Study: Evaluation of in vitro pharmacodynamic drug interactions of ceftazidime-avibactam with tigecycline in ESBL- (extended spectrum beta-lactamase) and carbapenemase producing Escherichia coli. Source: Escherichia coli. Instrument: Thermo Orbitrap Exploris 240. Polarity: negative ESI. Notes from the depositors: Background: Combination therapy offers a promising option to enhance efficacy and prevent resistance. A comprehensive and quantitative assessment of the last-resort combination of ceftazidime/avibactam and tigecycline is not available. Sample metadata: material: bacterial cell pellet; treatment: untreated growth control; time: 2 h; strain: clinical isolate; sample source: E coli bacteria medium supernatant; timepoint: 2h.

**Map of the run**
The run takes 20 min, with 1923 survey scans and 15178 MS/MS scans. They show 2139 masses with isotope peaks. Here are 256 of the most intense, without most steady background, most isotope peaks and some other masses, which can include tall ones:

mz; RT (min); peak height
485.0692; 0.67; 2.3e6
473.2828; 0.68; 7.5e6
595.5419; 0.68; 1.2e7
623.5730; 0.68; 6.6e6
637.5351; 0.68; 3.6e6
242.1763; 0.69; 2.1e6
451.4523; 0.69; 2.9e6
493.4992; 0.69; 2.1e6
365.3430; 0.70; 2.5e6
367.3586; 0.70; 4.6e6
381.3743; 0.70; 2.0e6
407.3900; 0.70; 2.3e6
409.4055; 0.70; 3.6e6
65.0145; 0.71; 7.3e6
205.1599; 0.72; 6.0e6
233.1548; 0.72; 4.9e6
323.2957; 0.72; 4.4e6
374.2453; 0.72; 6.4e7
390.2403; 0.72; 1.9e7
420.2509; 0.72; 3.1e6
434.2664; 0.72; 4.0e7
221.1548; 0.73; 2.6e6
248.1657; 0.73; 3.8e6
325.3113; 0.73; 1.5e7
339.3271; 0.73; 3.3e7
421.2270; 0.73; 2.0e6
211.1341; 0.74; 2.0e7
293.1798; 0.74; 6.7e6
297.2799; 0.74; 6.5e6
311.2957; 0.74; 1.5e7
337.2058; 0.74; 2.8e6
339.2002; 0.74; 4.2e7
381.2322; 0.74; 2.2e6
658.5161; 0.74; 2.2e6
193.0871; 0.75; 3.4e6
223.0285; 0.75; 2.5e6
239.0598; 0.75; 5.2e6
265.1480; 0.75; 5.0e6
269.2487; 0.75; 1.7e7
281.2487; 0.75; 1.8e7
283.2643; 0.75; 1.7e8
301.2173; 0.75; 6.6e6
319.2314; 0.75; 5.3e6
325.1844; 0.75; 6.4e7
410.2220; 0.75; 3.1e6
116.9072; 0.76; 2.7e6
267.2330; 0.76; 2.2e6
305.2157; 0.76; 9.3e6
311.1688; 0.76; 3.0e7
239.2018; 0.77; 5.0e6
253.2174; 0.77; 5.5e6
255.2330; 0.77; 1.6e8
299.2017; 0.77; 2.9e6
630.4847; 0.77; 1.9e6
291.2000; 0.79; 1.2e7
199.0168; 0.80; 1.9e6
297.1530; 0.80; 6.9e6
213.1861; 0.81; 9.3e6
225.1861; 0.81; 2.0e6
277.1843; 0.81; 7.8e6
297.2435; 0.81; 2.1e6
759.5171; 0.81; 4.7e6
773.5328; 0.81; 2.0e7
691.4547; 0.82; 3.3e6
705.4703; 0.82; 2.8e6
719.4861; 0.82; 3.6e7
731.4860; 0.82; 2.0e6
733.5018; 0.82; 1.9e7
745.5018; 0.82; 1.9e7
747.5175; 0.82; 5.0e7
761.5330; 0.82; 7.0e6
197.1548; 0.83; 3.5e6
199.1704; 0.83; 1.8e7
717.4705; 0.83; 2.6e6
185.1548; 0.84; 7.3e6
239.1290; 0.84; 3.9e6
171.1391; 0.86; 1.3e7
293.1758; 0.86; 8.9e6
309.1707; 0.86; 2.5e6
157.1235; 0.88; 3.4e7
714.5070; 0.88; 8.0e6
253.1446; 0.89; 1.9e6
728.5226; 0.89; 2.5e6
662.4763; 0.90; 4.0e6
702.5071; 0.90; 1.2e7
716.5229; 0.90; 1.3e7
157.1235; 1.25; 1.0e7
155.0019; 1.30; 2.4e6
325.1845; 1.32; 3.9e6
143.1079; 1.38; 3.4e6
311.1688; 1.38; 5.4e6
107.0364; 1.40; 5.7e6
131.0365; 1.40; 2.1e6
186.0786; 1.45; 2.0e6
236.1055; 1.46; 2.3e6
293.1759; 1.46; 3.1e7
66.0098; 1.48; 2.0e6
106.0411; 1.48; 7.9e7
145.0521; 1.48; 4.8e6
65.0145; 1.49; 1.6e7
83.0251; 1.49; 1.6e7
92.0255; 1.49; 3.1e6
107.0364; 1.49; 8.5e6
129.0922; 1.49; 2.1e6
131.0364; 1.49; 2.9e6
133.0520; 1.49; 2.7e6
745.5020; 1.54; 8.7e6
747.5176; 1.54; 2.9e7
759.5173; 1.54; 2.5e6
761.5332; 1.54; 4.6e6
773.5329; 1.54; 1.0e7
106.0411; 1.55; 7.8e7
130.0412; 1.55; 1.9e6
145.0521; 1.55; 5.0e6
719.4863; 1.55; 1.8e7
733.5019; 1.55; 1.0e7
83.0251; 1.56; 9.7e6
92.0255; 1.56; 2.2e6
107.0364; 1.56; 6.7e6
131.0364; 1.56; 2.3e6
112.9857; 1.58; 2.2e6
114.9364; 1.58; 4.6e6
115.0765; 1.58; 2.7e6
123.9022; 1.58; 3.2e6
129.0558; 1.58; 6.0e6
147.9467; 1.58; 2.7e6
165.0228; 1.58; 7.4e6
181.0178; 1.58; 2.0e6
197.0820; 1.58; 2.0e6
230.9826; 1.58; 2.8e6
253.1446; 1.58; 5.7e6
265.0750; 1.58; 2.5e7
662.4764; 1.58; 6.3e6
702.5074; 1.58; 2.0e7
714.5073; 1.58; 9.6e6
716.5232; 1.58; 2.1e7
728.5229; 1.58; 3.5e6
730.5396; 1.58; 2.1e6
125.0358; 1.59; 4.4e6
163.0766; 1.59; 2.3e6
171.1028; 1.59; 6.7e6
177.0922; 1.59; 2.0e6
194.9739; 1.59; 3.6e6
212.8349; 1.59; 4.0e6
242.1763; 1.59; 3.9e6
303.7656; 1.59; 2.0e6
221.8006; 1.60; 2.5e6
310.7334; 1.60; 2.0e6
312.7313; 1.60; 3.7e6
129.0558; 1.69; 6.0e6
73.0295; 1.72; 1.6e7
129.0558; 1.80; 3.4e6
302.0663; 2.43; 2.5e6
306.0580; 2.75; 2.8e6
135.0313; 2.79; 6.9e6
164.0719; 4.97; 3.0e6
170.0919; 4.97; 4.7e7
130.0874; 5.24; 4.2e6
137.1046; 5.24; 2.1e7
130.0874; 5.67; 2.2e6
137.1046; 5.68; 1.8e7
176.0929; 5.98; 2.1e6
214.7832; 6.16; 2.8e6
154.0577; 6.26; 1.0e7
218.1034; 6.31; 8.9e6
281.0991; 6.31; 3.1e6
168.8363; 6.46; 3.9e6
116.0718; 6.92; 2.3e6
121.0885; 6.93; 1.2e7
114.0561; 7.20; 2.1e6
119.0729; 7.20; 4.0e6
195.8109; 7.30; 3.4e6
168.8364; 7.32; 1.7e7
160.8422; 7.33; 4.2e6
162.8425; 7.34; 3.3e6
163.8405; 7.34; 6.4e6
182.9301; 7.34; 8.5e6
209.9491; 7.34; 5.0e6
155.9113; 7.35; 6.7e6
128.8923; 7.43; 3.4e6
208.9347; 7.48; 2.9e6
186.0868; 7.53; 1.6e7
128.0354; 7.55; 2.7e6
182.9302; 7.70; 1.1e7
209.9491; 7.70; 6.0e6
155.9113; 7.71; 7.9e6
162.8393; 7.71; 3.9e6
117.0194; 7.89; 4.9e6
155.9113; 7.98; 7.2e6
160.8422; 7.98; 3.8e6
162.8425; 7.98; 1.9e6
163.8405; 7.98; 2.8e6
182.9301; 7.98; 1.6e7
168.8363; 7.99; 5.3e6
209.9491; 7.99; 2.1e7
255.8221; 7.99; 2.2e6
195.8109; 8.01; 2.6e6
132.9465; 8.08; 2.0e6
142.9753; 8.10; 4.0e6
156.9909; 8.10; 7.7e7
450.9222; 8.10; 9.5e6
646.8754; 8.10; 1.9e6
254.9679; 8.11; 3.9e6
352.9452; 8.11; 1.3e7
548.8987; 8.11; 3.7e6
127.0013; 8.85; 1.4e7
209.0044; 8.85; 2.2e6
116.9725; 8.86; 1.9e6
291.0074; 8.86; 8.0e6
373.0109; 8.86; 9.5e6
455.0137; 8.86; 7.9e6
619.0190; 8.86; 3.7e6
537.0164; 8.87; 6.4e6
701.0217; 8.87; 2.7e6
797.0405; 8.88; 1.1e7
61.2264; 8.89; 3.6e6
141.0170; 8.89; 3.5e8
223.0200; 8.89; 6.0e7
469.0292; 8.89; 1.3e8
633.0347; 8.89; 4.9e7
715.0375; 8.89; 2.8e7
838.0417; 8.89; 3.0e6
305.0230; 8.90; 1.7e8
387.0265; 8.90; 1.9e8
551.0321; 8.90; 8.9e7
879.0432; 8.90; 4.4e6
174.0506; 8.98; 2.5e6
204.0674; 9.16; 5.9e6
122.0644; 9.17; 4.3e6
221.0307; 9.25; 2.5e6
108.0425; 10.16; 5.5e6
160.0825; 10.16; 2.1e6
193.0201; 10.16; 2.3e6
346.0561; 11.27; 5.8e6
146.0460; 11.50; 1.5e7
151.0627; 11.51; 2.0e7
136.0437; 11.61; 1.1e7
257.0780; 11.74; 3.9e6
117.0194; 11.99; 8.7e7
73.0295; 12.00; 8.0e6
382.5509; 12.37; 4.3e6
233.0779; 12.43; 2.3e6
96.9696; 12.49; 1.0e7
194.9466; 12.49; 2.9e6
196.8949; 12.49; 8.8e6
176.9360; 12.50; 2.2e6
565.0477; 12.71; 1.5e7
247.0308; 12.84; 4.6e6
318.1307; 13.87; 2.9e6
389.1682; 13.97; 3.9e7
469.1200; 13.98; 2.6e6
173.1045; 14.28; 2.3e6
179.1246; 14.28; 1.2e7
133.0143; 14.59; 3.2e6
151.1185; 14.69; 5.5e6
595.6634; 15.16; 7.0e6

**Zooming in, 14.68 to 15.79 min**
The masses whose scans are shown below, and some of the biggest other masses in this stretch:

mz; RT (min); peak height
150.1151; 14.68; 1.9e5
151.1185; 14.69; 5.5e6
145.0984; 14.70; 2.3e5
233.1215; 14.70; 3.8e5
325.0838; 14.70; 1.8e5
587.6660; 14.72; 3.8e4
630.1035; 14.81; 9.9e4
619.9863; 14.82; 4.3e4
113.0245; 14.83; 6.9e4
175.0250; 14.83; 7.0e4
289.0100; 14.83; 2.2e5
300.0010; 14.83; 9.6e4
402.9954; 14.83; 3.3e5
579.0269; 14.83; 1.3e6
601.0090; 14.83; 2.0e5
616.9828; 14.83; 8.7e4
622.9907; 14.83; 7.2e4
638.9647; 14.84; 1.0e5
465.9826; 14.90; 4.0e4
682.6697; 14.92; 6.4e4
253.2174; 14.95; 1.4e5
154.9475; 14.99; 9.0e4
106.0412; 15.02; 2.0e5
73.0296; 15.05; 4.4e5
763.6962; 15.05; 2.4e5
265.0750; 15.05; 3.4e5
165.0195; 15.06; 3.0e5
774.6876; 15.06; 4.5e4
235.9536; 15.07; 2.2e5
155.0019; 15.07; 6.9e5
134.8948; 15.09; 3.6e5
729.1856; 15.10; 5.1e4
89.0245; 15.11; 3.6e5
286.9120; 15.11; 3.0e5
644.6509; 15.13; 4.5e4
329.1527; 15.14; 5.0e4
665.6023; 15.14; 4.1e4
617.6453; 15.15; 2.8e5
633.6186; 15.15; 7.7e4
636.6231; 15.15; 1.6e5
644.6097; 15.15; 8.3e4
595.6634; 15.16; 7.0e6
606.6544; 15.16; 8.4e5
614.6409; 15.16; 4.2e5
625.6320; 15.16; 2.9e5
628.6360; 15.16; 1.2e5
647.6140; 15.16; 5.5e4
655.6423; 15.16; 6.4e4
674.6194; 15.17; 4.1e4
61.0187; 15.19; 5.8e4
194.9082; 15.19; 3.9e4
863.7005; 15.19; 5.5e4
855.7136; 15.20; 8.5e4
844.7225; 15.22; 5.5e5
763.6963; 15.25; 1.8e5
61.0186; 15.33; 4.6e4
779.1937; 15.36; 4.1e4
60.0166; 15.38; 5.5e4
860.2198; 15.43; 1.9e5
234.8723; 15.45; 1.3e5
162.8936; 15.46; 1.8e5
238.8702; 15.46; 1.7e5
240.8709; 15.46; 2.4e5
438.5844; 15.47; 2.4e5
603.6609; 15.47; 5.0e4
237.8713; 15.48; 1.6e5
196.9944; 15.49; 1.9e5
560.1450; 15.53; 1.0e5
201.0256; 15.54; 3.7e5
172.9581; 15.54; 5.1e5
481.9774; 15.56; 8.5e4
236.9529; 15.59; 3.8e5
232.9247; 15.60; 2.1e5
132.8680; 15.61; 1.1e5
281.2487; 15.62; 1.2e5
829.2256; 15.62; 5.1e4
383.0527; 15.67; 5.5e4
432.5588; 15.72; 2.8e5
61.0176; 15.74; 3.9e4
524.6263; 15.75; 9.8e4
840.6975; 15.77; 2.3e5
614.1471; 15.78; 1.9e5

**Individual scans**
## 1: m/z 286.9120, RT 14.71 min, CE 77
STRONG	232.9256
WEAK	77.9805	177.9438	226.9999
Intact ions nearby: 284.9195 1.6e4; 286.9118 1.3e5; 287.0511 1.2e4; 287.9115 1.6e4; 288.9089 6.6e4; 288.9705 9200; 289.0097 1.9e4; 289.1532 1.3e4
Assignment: Reads as inorganic or metal-containing ion. (p = 0.65)

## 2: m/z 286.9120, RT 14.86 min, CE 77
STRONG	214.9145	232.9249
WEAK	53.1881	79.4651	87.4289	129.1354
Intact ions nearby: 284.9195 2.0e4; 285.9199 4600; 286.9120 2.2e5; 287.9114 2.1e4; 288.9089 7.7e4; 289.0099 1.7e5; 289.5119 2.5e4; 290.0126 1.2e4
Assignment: Reads as inorganic or metal-containing ion. A better scan would help confirm this. (p = 0.78)

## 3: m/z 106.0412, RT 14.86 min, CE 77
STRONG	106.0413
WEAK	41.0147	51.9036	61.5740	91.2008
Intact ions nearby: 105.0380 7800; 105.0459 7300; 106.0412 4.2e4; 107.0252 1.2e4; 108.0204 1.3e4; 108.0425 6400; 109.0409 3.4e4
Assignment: Composition C5H4N3-; not identified further. A better scan would help confirm this.

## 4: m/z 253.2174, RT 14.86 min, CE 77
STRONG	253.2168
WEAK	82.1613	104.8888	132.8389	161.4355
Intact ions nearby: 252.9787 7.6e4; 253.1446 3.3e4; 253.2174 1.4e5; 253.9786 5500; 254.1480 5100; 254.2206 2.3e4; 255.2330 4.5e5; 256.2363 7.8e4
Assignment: Composition C16H29O2-; not identified further. A better scan would help confirm this.

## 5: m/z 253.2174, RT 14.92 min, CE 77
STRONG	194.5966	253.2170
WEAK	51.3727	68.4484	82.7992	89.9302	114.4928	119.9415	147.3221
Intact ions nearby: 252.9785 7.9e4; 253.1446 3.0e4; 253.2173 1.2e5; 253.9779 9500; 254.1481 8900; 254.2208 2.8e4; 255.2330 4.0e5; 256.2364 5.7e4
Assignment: Composition C16H29O2-; not identified further. A better scan would help confirm this. Much of the strong signal is not assigned to this ion.

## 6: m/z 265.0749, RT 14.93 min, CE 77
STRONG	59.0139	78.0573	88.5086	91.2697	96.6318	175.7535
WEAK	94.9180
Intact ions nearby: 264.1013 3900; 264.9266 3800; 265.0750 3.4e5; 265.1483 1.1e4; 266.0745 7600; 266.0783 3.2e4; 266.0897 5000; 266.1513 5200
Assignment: Best ion formula, uncertain: C10H17O6S-. Much of the strong signal is not assigned to this ion.

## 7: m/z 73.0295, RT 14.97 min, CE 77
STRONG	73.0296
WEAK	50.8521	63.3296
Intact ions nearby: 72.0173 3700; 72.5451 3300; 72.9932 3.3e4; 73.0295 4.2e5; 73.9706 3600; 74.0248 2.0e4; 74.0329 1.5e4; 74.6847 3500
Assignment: Composition C3H5O2-; not identified further. A better scan would help confirm this.

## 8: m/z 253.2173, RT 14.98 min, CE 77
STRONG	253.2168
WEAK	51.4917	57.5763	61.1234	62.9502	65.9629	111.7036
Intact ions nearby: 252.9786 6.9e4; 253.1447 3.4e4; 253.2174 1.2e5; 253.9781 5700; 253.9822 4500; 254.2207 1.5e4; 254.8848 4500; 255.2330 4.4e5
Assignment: Composition C16H29O2-; not identified further. A better scan would help confirm this. Much of the strong signal is not assigned to this ion.

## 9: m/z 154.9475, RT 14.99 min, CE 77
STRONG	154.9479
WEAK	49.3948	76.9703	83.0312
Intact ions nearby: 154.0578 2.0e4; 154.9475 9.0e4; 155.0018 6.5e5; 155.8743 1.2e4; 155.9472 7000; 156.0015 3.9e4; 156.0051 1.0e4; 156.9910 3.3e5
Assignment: Best ion formula, uncertain: C2H3O4S2-. This ion alone may not settle the call. The spectrum may be mixed.

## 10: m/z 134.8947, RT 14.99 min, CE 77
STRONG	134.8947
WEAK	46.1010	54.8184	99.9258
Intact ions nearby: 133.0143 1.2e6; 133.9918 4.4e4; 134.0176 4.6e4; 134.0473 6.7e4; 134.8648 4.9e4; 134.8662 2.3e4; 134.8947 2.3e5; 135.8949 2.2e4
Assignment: Reads as inorganic or metal-containing ion. A better scan would help confirm this. (p = 0.78)

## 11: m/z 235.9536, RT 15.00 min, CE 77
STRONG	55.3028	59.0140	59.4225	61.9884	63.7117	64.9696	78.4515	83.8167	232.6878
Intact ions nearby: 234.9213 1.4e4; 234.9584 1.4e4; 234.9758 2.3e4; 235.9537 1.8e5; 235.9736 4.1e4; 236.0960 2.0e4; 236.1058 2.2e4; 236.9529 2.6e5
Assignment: Reads as inorganic or metal-containing ion. A better scan would help confirm this. (p = 0.78)

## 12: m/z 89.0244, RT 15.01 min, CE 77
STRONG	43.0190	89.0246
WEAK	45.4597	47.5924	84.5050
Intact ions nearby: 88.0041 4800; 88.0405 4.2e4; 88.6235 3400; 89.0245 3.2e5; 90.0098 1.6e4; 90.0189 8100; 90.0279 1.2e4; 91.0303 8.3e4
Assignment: Composition C3H5O3-; not identified further. A better scan would help confirm this. (p = 0.98).
Annotated peaks:
- m/z 89.0246 C3H5O3- precursor
- m/z 43.0190 C2H3O- loss of CH2O2

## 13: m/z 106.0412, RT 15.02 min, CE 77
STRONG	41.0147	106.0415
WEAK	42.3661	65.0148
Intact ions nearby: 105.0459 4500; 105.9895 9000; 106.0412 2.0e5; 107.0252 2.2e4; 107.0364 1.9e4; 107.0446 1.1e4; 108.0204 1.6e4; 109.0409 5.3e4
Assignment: Likely formula C5H5N3 ([M-H]-, ion C5H4N3-). (p = 0.89).
Annotated peaks:
- m/z 106.0415 C5H4N3- precursor
- m/z 65.0148 C3HN2- loss of C2H3N
Structure candidates for C5H5N3 [M-H]-, most likely first:
- 5-ethynyl-1H-imidazol-2-amine, C#Cc1cnc(N)[nH]1 (10%)
- CC(CC#N)=NC#N (in silico) (4%)
- other (86%)

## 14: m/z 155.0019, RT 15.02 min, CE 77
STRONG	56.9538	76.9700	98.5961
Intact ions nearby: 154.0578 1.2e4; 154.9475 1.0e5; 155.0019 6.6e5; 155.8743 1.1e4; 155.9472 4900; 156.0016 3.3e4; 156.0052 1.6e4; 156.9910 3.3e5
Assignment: Best ion formula, uncertain: C3H7O5S-. A better scan would help confirm this.

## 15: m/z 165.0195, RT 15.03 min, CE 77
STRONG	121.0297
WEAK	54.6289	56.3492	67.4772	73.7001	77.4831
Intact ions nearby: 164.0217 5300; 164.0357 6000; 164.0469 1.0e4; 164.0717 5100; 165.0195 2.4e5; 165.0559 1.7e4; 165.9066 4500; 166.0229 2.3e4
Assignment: Likely formula C8H6O4 ([M-H]-, ion C8H5O4-). A better scan would help confirm this. (p = 0.88).
Annotated peaks:
- m/z 121.0297 C7H5O2- loss of CO2

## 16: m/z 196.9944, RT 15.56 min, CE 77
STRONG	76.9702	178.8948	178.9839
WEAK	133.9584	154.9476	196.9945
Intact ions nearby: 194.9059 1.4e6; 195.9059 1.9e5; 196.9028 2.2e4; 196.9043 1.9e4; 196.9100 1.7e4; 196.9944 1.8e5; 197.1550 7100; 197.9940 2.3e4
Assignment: Reads as inorganic or metal-containing ion. (p = 0.80)

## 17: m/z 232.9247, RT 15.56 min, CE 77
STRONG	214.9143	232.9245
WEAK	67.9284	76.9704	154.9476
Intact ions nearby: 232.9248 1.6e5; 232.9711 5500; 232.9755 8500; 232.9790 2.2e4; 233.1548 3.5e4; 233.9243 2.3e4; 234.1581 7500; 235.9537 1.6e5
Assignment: Reads as inorganic or metal-containing ion. (p = 0.80)

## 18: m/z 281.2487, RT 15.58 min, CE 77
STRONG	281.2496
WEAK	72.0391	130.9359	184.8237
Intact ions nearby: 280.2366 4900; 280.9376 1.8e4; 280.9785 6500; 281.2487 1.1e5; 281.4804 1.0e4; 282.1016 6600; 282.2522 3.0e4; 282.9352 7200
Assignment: Composition C18H33O2-; not identified further.

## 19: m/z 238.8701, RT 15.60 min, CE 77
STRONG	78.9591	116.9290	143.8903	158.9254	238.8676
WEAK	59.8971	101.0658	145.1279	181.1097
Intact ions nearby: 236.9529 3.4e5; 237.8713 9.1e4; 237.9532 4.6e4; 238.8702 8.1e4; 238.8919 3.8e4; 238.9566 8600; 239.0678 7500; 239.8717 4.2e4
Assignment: Reads as inorganic or metal-containing ion. (p = 0.65) The spectrum may be mixed.

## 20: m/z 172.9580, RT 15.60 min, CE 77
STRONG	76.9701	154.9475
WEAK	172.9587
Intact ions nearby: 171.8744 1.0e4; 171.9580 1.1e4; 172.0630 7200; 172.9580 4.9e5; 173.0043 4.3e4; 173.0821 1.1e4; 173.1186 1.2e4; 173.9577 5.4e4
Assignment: Best ion formula, uncertain: C2H5O5S2-. A better scan would help confirm this. (p = 0.87).
Annotated peaks:
- m/z 172.9587 C2H5O5S2- precursor
- m/z 154.9475 C2H3O4S2- loss of H2O
- m/z 76.9701 CHO2S- loss of CH4O3S

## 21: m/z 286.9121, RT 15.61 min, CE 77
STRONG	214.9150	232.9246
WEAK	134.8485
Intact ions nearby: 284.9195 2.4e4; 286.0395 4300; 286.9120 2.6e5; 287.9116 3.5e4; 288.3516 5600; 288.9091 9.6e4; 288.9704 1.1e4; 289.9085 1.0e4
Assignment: Reads as inorganic or metal-containing ion. A better scan would help confirm this. (p = 0.78)

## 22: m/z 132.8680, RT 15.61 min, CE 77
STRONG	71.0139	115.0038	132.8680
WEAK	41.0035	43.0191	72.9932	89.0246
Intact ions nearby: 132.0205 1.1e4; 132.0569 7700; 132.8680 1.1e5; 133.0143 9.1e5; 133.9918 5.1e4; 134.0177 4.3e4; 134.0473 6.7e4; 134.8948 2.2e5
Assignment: No formula scored well. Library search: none. The spectrum may be mixed.

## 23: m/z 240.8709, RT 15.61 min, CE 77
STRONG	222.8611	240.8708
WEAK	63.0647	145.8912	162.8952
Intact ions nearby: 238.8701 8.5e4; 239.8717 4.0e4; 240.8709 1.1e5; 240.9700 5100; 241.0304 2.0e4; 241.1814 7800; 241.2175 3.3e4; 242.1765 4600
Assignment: Reads as inorganic or metal-containing ion. A better scan would help confirm this. (p = 0.78)

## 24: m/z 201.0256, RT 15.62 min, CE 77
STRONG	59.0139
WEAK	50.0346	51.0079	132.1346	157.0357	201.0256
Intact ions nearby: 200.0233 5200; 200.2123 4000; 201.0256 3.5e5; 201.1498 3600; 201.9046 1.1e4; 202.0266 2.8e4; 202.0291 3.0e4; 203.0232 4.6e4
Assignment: Candidate ion formulas, none certain: C5H13O4S2-, score 0.13. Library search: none.

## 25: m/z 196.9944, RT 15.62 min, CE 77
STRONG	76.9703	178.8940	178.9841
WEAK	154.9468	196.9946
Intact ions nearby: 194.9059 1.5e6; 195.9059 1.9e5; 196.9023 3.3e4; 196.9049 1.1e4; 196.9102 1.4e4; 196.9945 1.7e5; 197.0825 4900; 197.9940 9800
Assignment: Reads as inorganic or metal-containing ion. (p = 0.80)

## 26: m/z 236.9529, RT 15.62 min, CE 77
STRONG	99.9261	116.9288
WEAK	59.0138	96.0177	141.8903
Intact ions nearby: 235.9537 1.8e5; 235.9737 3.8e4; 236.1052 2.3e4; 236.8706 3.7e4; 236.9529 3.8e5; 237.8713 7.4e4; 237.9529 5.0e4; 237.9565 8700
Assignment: Reads as inorganic or metal-containing ion. A better scan would help confirm this. (p = 0.78)

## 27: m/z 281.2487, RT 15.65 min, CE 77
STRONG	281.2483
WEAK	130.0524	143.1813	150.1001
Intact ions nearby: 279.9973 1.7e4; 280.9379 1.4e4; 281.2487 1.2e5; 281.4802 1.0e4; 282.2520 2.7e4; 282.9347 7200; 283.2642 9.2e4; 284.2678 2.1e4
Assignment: Composition C18H33O2-; not identified further.

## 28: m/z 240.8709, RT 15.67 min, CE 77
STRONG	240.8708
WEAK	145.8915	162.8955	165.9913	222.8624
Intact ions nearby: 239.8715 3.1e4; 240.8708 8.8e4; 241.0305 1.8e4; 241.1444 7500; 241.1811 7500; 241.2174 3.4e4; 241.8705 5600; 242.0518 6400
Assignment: Reads as inorganic or metal-containing ion. A better scan would help confirm this. (p = 0.78)

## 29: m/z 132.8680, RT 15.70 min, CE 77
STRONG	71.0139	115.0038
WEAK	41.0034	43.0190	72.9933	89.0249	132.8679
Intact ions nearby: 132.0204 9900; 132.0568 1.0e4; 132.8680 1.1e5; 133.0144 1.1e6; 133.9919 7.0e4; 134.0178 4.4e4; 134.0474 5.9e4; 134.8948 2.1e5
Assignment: No formula scored well. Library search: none. The spectrum may be mixed.

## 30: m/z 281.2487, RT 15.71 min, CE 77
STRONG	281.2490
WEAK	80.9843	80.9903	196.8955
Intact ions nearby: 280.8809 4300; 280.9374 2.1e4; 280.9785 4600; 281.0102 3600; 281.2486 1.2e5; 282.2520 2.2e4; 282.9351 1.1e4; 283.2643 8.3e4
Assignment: Composition C18H33O2-; not identified further.

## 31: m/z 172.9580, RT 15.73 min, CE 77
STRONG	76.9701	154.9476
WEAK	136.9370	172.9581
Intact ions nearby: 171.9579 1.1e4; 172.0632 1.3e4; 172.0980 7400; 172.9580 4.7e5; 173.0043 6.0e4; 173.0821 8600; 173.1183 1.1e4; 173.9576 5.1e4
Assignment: Best ion formula, uncertain: C2H5O5S2-. This ion alone may not settle the call. (p = 0.73).
Annotated peaks:
- m/z 172.9581 C2H5O5S2- precursor
- m/z 154.9476 C2H3O4S2- loss of H2O
- m/z 136.9370 C2HO3S2- loss of 2 H2O
- m/z 76.9701 CHO2S- loss of CH4O3S

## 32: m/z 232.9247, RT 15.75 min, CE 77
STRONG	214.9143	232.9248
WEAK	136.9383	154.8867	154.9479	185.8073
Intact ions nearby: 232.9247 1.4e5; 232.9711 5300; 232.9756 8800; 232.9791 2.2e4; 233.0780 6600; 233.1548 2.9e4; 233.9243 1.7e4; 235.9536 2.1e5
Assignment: Reads as inorganic or metal-containing ion. (p = 0.65)

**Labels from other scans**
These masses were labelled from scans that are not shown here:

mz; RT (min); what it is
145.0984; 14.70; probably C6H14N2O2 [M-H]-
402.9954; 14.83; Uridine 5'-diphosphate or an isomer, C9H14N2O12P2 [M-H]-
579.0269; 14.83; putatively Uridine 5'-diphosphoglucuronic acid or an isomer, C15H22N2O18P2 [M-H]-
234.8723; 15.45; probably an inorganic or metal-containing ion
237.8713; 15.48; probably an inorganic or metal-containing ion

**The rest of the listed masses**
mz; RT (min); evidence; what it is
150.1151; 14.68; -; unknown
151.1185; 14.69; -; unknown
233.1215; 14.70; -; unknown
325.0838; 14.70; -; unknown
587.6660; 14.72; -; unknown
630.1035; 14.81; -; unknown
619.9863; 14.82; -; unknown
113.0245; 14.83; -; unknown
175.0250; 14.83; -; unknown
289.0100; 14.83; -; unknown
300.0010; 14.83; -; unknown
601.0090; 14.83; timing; probably [M+Na-2H]- of the molecule that gives 579.0269 (putatively Uridine 5'-diphosphoglucuronic acid or an isomer)
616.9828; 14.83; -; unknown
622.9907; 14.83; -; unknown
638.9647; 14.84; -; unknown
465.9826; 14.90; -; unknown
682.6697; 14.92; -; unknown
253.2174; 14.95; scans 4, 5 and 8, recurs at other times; probably C16H29O2- (perhaps background, or a peak's tail)
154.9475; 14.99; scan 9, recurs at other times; tentatively C2H3O4S2- (the spectrum may be mixed) (perhaps background, or a peak's tail)
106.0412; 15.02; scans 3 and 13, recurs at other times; probably C5H5N3 [M-H]- (perhaps background, or a peak's tail)
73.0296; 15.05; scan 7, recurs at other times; probably C3H5O2- (perhaps background, or a peak's tail)
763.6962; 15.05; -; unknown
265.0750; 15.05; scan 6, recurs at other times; tentatively C10H17O6S- (the spectrum may be mixed) (perhaps background, or a peak's tail)
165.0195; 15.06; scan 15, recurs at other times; probably C8H6O4 [M-H]- (perhaps background, or a peak's tail)
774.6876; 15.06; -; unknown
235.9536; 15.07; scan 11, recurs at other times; probably an inorganic or metal-containing ion (perhaps background, or a peak's tail)
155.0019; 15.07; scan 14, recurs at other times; tentatively C3H7O5S- (perhaps background, or a peak's tail)
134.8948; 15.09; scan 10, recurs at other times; probably an inorganic or metal-containing ion (perhaps background, or a peak's tail)
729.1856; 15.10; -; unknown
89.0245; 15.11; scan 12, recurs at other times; probably C3H5O3- (perhaps background, or a peak's tail)
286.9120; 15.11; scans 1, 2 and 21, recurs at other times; probably an inorganic or metal-containing ion (perhaps background, or a peak's tail)
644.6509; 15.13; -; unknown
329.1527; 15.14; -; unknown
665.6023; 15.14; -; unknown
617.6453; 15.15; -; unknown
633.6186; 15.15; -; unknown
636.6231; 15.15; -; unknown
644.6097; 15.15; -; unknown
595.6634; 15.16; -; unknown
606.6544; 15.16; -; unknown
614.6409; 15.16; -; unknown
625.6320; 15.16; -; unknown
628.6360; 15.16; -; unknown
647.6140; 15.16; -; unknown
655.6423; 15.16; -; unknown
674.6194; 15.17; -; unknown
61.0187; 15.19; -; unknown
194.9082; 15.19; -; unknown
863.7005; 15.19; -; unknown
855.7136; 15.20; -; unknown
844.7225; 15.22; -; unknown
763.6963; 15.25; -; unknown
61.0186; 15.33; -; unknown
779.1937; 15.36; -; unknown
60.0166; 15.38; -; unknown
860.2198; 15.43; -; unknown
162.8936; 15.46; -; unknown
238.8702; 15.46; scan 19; probably an inorganic or metal-containing ion
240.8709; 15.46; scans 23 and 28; probably an inorganic or metal-containing ion
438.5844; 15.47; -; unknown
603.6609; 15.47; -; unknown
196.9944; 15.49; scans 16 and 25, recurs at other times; probably an inorganic or metal-containing ion (perhaps background, or a peak's tail)
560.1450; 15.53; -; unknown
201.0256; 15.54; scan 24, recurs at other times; unknown (perhaps background, or a peak's tail)
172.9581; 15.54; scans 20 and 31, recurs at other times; tentatively C2H5O5S2- (perhaps background, or a peak's tail)
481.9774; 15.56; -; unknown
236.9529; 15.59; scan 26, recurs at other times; probably an inorganic or metal-containing ion (perhaps background, or a peak's tail)
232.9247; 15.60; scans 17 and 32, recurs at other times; probably an inorganic or metal-containing ion (perhaps background, or a peak's tail)
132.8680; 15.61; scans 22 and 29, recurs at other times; unknown (perhaps background, or a peak's tail)
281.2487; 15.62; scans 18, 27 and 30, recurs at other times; probably C18H33O2- (perhaps background, or a peak's tail)
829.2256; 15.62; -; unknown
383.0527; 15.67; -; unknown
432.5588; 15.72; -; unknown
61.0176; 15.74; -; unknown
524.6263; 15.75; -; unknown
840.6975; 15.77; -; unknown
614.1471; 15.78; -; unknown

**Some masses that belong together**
- At 14.83 min, 2 masses probably come from one molecule, putatively Uridine 5'-diphosphoglucuronic acid or an isomer (C15H22N2O18P2): 579.0269 [M-H]- and 601.0090 [M+Na-2H]-.